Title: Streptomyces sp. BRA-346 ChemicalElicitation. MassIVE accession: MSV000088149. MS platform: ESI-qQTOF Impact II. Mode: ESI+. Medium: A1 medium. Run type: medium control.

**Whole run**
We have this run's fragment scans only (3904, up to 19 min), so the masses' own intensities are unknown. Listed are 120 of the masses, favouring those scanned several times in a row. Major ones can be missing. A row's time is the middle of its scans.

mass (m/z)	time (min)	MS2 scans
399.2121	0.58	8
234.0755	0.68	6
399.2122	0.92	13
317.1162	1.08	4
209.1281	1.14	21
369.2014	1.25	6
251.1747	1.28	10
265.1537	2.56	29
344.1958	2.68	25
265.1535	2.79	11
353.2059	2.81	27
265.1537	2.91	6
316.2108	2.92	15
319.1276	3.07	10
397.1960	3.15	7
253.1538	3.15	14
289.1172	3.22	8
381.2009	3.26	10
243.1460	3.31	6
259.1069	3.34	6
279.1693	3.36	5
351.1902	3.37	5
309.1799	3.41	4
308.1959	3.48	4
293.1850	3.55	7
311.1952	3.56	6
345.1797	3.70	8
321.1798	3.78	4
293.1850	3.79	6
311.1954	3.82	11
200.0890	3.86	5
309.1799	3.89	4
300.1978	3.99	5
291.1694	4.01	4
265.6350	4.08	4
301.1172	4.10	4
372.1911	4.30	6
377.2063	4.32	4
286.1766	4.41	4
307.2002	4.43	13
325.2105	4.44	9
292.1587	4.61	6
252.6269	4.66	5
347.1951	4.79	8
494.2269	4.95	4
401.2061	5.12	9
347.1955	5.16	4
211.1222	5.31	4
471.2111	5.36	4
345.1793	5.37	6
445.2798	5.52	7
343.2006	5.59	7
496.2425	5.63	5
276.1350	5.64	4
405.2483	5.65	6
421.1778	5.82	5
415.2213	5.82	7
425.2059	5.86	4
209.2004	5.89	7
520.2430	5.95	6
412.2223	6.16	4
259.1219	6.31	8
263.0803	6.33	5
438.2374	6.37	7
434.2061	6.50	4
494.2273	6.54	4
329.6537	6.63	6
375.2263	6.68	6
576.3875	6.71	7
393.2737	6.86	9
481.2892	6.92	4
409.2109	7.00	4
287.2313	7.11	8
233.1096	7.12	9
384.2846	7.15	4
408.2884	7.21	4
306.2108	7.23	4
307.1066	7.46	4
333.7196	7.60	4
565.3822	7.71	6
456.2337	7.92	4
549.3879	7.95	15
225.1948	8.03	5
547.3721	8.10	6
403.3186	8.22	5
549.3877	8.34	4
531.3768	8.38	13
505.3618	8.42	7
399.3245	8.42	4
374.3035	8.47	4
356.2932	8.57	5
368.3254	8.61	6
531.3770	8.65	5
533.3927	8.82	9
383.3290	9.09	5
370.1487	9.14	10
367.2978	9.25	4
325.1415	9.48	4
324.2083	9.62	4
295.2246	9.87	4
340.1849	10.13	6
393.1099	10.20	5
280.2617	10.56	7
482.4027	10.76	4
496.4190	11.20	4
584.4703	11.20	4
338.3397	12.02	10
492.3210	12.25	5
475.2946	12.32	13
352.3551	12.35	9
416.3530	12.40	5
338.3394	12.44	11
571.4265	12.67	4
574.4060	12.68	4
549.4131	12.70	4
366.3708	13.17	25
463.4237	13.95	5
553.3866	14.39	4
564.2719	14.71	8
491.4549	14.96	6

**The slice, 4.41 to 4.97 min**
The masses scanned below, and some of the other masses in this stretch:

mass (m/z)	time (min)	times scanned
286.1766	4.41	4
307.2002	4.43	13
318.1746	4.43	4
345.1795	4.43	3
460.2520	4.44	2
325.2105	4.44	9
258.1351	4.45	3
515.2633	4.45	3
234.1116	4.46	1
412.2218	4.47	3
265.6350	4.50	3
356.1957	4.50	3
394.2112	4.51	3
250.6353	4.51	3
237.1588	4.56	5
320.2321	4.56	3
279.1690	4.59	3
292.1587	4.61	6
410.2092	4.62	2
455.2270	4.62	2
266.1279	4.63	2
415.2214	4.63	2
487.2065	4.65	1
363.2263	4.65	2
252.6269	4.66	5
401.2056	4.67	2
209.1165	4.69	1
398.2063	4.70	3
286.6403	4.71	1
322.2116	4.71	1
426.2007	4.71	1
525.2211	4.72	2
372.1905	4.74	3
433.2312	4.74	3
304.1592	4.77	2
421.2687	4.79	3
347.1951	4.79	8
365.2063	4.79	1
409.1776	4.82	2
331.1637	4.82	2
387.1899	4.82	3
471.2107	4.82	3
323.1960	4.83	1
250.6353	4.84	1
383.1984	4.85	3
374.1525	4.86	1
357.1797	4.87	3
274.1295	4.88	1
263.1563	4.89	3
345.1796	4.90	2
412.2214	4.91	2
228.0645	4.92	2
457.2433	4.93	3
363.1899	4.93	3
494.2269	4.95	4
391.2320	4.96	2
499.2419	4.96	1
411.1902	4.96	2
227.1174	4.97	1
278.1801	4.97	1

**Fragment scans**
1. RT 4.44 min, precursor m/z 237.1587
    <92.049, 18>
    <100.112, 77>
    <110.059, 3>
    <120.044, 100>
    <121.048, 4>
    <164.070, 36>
[M+H]+ of Procaine (C13H20N2O2); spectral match. CCN(CC)CCOC(=O)c1ccc(N)cc1.
Peak formulas, by exact mass: 92.049 C6H6N+ | 100.112 C6H14N+ | 164.070 C9H10NO2+ (*CCOC(=O)c1ccc(N)cc1)

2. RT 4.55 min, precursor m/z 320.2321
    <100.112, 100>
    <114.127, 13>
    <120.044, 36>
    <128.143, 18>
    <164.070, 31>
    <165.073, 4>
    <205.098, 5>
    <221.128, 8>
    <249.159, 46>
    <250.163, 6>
Fragments with one fitting formula: 128.143 C8H18N+, 114.127 C7H16N+, 100.112 C6H14N+. Candidate ion formulas, none certain: C18H30N3O2+ 0.38.

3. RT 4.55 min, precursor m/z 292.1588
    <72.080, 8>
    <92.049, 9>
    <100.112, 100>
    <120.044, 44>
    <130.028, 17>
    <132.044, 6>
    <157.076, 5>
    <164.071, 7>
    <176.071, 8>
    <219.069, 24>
Fragments with one fitting formula: 100.112 C6H14N+, 92.049 C6H6N+, 72.080 C4H10N+.

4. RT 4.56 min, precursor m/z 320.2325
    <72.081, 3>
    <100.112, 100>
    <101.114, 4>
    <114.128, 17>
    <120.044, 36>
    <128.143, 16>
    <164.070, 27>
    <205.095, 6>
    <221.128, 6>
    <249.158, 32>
Fragments with one fitting formula: 128.143 C8H18N+, 114.128 C7H16N+, 100.112 C6H14N+. Candidate ion formulas, none certain: C18H30N3O2+ 0.22.

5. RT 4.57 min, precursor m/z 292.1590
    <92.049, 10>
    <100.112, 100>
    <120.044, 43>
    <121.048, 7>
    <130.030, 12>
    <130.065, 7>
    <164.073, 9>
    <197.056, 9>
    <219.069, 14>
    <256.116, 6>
Fragments with one fitting formula: 130.065 C9H8N+, 100.112 C6H14N+, 92.049 C6H6N+.

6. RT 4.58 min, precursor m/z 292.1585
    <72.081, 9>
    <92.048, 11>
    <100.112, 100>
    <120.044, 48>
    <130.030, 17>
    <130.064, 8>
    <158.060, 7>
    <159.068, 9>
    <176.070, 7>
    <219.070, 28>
Fragments with one fitting formula: 130.064 C9H8N+, 100.112 C6H14N+, 72.081 C4H10N+.

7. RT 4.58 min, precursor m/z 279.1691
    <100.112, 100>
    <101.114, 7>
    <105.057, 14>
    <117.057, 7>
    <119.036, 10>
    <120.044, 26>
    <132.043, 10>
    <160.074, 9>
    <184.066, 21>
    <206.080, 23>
[M+H]+ of C15H22N2O3; a weak lead is 2-(diethylamino)ethyl 4-acetamidobenzoate, CCN(CC)CCOC(=O)c1ccc(NC(C)=O)cc1 or something close to it. Likely class: Benzene and substituted derivatives.
Peak formulas, by exact mass: 100.112 C6H14N+ | 132.043 C8H6NO+ | 160.074 C10H10NO+ | 206.080 C11H12NO3+ loss of C4H11N
Candidates for C15H22N2O3 [M+H]+, with the chance of each: 2-(diethylamino)ethyl 4-acetamidobenzoate, CCN(CC)CCOC(=O)c1ccc(NC(C)=O)cc1 0.43 | not listed 0.57

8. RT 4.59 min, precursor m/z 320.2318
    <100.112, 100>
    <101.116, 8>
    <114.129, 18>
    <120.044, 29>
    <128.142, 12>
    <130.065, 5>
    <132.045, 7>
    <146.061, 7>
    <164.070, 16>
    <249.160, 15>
Candidate ion formulas, none certain: C18H30N3O2+ 0.70. The first would be C18H29N3O2 as [M+H]+. Assuming C18H30N3O2+: assigned ions: 249.160 C14H21N2O2+, 164.070 C9H10NO2+, 130.065 C9H8N+, 128.142 C8H18N+, 100.112 C6H14N+.

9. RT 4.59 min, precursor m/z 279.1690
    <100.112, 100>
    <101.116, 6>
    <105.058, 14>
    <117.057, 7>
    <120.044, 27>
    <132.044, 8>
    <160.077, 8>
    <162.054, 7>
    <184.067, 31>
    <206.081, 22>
[M+H]+ of C15H22N2O3; a weak lead is 2-(diethylamino)ethyl 4-acetamidobenzoate, CCN(CC)CCOC(=O)c1ccc(NC(C)=O)cc1 or something close to it.
Peak formulas, by exact mass: 100.112 C6H14N+ | 132.044 C8H6NO+ | 162.054 C9H8NO2+ | 206.081 C11H12NO3+ loss of C4H11N
Candidates for C15H22N2O3 [M+H]+, with the chance of each: 2-(diethylamino)ethyl 4-acetamidobenzoate, CCN(CC)CCOC(=O)c1ccc(NC(C)=O)cc1 0.44 | not listed 0.56

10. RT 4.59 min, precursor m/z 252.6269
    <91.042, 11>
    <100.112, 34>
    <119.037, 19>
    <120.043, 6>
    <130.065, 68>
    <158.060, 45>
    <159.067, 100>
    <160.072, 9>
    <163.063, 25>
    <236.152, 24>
No annotation.

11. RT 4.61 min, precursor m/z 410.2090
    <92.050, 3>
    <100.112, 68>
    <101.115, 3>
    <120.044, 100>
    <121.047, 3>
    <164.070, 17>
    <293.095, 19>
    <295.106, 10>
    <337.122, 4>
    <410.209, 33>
Candidate ion formulas, none certain: C28H28NO2+ 0.63; C20H32N3O4S+ 0.19. The first would be C28H27NO2 as [M+H]+. Assuming C28H28NO2+: fragments: 293.095 C22H13O+, 164.070 C9H10NO2+, 100.112 C6H14N+.

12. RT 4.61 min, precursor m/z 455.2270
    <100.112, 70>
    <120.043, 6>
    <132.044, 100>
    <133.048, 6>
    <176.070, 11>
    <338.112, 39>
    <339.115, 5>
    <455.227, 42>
Fragments with one fitting formula: 100.112 C6H14N+. Candidate ion formulas, none certain: C24H31N4O5+ 0.26.

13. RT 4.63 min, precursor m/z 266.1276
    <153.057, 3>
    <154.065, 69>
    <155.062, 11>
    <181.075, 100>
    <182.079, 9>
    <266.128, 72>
C16H16N3O+; most likely C16H15N3O as [M+H]+. No structure assigned.
Peak formulas, by exact mass: 154.065 C11H8N+ | 181.075 C12H9N2+ loss of C4H7NO | 266.128 C16H16N3O+ precursor

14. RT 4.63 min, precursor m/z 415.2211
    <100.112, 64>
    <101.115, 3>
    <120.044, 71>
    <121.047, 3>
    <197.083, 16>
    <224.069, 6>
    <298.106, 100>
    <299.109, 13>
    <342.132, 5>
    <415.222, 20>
C23H31N2O5+; most likely C23H30N2O5 as [M+H]+. No structure assigned.
Peak formulas, by exact mass: 100.112 C6H14N+ | 224.069 C14H10NO2+ | 298.106 C17H16NO4+ | 342.132 C19H20NO5+ loss of C4H11N | 415.222 C23H31N2O5+ precursor

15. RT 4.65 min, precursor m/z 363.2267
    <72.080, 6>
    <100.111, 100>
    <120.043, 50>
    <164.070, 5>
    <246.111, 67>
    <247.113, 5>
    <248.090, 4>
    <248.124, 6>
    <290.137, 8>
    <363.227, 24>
C20H31N2O4+; most likely C20H30N2O4 as [M+H]+. No structure assigned.
Peak formulas, by exact mass: 72.080 C4H10N+ | 100.111 C6H14N+ | 164.070 C9H10NO2+ | 246.111 C14H16NO3+ | 290.137 C16H20NO4+ loss of C4H11N | 363.227 C20H31N2O4+ precursor

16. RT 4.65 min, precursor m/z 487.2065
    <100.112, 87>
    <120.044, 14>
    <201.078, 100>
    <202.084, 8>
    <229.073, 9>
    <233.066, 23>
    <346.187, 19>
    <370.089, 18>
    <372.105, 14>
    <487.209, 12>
Precursor loses C2H8NO4P to 346.187. Fragments with one fitting formula: 100.112 C6H14N+. Candidate ion formulas, none certain: C25H31N2O8+ 0.09.

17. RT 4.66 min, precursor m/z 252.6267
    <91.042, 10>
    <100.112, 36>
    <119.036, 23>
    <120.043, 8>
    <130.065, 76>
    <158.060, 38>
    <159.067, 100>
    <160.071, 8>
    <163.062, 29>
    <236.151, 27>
Unknown.

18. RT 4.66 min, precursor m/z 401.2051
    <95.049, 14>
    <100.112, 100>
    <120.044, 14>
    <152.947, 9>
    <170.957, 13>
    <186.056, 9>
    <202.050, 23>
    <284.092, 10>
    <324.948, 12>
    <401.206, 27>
Ion formula probably C22H29N2O5+.
Peak formulas, by exact mass: 95.049 C6H7O+ | 100.112 C6H14N+ | 202.050 C11H8NO3+ | 284.092 C16H14NO4+ | 401.206 C22H29N2O5+ precursor
Candidates for C22H28N2O5 [M+H]+, with the chance of each: CCN(CC)CCOC(=O)c1ccc(NC(=O)C2C3CC4OC(=O)C2C4C3)cc1 (in silico) 0.14 | CCN(CC)CCOC(=O)c1ccc(NC=C2C(=O)C(C)(O)C(=O)C=C2C)cc1 0.08 | not listed 0.78

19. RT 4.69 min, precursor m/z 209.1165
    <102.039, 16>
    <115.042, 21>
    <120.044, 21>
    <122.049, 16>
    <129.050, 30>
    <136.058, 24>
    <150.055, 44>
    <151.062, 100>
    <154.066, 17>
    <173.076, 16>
No confident match or formula.

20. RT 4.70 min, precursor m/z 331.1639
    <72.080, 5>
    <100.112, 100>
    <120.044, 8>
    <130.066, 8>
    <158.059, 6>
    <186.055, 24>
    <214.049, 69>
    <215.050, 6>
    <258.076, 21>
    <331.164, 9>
[M+H]+ of C18H22N2O4; best candidate, uncertain: 2-(diethylamino)ethyl 4-(furan-2-carbonylamino)benzoate, CCN(CC)CCOC(=O)c1ccc(NC(=O)c2ccco2)cc1.
Peak formulas, by exact mass: 72.080 C4H10N+ | 100.112 C6H14N+ | 130.066 C9H8N+ | 158.059 C10H8NO+ | 186.055 C11H8NO2+ | 214.049 C12H8NO3+ | 258.076 C14H12NO4+ loss of C4H11N | 331.164 C18H23N2O4+ precursor
Candidates for C18H22N2O4 [M+H]+, with the chance of each: 2-(diethylamino)ethyl 4-(furan-2-carbonylamino)benzoate, CCN(CC)CCOC(=O)c1ccc(NC(=O)c2ccco2)cc1 0.56 | not listed 0.44

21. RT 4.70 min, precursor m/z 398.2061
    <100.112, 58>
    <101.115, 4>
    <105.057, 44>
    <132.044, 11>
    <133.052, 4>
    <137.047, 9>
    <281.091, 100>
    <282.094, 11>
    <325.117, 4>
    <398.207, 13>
C22H28N3O4+; most likely C22H27N3O4 as [M+H]+. No structure assigned. Likely class: Benzene and substituted derivatives.
Peak formulas, by exact mass: 100.112 C6H14N+ | 132.044 C8H6NO+ | 281.091 C16H13N2O3+ | 398.207 C22H28N3O4+ precursor

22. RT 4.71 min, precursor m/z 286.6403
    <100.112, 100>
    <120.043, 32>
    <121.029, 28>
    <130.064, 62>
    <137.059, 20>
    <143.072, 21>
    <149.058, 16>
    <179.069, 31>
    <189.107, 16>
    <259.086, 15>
Unknown.

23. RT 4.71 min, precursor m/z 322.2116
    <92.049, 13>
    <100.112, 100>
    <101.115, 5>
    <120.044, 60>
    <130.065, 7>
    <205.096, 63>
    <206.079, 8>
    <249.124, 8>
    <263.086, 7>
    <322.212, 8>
Ion formula probably C17H28N3O3+.
Peak formulas, by exact mass: 92.049 C6H6N+ | 100.112 C6H14N+ | 130.065 C9H8N+ | 205.096 C11H13N2O2+ | 206.079 C11H12NO3+ | 322.212 C17H28N3O3+ precursor

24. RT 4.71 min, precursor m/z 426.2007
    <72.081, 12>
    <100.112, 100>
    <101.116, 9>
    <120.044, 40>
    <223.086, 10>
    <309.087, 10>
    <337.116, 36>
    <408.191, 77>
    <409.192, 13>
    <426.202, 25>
Ion formula probably C23H28N3O5+.
Peak formulas, by exact mass: 72.081 C4H10N+ | 100.112 C6H14N+ | 223.086 C14H11N2O+ | 309.087 C17H13N2O4+ | 337.116 C19H17N2O4+ loss of C4H11NO | 408.191 C23H26N3O4+ loss of H2O | 426.202 C23H28N3O5+ precursor
Candidates for C23H27N3O5 [M+H]+, with the chance of each: CCN(CC)CCOC(=O)c1ccc(NC(=O)CCn2c(=O)oc3ccccc32)cc1 0.16 | not listed 0.84

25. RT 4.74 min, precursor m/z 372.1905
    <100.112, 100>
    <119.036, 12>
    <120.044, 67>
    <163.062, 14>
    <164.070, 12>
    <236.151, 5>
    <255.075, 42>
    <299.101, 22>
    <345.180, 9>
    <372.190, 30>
[M+H]+ of C20H25N3O4; a weak lead is CCN(CCOC(=O)c1ccc(N)cc1)CCOC(=O)c1ccc(N)cc1 or something close to it.
Peak formulas, by exact mass: 100.112 C6H14N+ | 164.070 C9H10NO2+ | 255.075 C14H11N2O3+ | 299.101 C16H15N2O4+ loss of C4H11N | 345.180 C19H25N2O4+ loss of HCN | 372.190 C20H26N3O4+ precursor

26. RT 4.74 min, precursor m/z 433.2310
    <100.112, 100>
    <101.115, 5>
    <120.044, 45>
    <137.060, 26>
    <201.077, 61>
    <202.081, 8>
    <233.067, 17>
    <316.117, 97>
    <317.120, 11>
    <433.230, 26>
Fragments with one fitting formula: 100.112 C6H14N+. Candidate ion formulas, none certain: C23H33N2O6+ 0.31.

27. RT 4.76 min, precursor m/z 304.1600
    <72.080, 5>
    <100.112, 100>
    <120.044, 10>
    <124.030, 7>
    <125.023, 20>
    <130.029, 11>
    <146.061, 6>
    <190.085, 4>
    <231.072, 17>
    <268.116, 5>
Fragments with one fitting formula: 100.112 C6H14N+, 72.080 C4H10N+.

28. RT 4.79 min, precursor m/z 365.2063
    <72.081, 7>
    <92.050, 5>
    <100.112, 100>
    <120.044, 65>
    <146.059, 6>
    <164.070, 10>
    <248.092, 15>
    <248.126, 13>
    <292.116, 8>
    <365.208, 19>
Ion formula probably C19H29N2O5+.
Peak formulas, by exact mass: 72.081 C4H10N+ | 92.050 C6H6N+ | 100.112 C6H14N+ | 146.059 C9H8NO+ | 164.070 C9H10NO2+ | 248.126 C14H18NO3+ | 292.116 C15H18NO5+ loss of C4H11N | 365.208 C19H29N2O5+ precursor

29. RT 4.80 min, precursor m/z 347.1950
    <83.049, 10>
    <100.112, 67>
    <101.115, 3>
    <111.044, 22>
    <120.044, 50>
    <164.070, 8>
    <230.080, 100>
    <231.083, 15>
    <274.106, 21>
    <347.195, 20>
C19H27N2O4+; most likely C19H26N2O4 as [M+H]+. No structure assigned.
Peak formulas, by exact mass: 83.049 C5H7O+ | 100.112 C6H14N+ | 111.044 C6H7O2+ | 164.070 C9H10NO2+ | 230.080 C13H12NO3+ | 274.106 C15H16NO4+ loss of C4H11N | 347.195 C19H27N2O4+ precursor
Candidates for C19H26N2O4 [M+H]+, with the chance of each: CCN(CC)CCOC(=O)c1ccc(NCc2ccc(CO)o2)cc1 (in silico) 0.17 | not listed 0.83

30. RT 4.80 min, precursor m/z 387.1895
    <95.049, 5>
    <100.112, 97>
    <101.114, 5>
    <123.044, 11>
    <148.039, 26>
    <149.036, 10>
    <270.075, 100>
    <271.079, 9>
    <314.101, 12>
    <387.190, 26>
C21H27N2O5+; most likely C21H26N2O5 as [M+H]+. No structure assigned.
Peak formulas, by exact mass: 95.049 C6H7O+ | 100.112 C6H14N+ | 123.044 C7H7O2+ | 148.039 C8H6NO2+ | 270.075 C15H12NO4+ | 314.101 C17H16NO5+ loss of C4H11N | 387.190 C21H27N2O5+ precursor

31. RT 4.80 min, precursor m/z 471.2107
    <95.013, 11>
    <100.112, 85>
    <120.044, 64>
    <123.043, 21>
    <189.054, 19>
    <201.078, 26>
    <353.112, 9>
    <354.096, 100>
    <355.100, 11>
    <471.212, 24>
Fragments with one fitting formula: 100.112 C6H14N+, 95.013 C5H3O2+. Candidate ion formulas, none certain: C25H31N2O7+ 0.19.

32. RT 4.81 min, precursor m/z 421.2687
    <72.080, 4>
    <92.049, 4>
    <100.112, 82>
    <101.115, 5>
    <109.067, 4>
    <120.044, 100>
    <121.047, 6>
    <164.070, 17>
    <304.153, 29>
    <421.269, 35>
Fragments with one fitting formula: 100.112 C6H14N+. Candidate ion formulas, none certain: C23H37N2O5+ 0.14.

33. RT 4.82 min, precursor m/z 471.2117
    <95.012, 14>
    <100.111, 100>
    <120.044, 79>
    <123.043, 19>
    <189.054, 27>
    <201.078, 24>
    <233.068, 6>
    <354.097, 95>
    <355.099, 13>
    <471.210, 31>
Fragments with one fitting formula: 100.111 C6H14N+, 95.012 C5H3O2+.

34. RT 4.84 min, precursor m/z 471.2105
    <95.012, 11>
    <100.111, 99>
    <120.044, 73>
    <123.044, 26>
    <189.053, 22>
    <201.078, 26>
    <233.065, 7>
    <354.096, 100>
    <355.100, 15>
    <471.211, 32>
Fragments with one fitting formula: 100.111 C6H14N+, 95.012 C5H3O2+.

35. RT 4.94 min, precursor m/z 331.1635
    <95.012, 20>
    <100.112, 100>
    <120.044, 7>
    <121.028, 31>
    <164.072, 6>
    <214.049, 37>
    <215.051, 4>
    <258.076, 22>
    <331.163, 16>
[M+H]+ of C18H22N2O4; best candidate, uncertain: 2-(diethylamino)ethyl 4-(furan-2-carbonylamino)benzoate, CCN(CC)CCOC(=O)c1ccc(NC(=O)c2ccco2)cc1.
Peak formulas, by exact mass: 95.012 C5H3O2+ | 100.112 C6H14N+ | 121.028 C7H5O2+ | 214.049 C12H8NO3+ | 258.076 C14H12NO4+ loss of C4H11N | 331.163 C18H23N2O4+ precursor
Candidates for C18H22N2O4 [M+H]+, with the chance of each: 2-(diethylamino)ethyl 4-(furan-2-carbonylamino)benzoate, CCN(CC)CCOC(=O)c1ccc(NC(=O)c2ccco2)cc1 0.55 | not listed 0.45

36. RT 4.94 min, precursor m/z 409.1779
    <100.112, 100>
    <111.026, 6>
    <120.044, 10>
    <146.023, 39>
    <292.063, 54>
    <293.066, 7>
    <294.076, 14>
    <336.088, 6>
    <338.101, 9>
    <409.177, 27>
Fragments with one fitting formula: 100.112 C6H14N+. Candidate ion formulas, none certain: C20H29N2O5S+ 0.11.

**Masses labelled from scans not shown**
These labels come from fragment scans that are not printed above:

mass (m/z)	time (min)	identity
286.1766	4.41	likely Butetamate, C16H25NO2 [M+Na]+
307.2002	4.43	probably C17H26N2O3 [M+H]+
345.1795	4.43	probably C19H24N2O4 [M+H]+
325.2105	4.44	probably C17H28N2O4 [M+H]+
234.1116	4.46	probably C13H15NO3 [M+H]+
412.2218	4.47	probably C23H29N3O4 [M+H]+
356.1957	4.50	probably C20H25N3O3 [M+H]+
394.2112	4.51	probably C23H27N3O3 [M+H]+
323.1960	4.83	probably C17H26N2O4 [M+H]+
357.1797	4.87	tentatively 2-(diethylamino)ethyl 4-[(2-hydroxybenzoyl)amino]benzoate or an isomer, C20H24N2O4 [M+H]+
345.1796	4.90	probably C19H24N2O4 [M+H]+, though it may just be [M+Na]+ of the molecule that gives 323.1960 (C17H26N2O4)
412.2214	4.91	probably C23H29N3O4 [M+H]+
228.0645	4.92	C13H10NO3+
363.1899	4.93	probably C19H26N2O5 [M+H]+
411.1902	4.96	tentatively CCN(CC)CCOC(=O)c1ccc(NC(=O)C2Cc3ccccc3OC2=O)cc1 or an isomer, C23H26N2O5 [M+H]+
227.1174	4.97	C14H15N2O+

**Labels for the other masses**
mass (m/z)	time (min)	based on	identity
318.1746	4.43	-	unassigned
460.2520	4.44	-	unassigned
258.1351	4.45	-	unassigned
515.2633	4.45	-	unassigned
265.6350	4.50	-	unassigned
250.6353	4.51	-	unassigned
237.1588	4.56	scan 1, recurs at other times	putatively Procaine, C13H20N2O2 [M+H]+ (perhaps background, or a peak's tail)
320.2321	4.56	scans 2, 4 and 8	unassigned
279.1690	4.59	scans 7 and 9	tentatively 2-(diethylamino)ethyl 4-acetamidobenzoate or an isomer, C15H22N2O3 [M+H]+
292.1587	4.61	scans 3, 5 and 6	unassigned
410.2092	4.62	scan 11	unassigned
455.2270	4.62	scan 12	unassigned
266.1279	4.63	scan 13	probably C16H15N3O [M+H]+
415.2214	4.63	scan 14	probably C23H30N2O5 [M+H]+
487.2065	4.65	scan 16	unassigned
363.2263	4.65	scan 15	probably C20H30N2O4 [M+H]+
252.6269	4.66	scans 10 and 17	unassigned
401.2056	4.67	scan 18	tentatively C22H29N2O5+
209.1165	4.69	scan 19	unassigned
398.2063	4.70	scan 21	probably C22H27N3O4 [M+H]+
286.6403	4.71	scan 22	unassigned
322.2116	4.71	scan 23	tentatively C17H28N3O3+
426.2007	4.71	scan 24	tentatively C23H28N3O5+
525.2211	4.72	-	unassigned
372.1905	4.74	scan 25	tentatively CCN(CCOC(=O)c1ccc(N)cc1)CCOC(=O)c1ccc(N)cc1 or an isomer, C20H25N3O4 [M+H]+
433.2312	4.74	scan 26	unassigned
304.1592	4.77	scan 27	unassigned
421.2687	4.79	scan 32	unassigned
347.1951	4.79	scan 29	probably C19H26N2O4 [M+H]+
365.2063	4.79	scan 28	tentatively C19H29N2O5+
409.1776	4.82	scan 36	unassigned
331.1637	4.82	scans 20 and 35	tentatively 2-(diethylamino)ethyl 4-(furan-2-carbonylamino)benzoate, C18H22N2O4 [M+H]+
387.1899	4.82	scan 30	probably C21H26N2O5 [M+H]+
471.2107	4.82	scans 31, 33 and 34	unassigned
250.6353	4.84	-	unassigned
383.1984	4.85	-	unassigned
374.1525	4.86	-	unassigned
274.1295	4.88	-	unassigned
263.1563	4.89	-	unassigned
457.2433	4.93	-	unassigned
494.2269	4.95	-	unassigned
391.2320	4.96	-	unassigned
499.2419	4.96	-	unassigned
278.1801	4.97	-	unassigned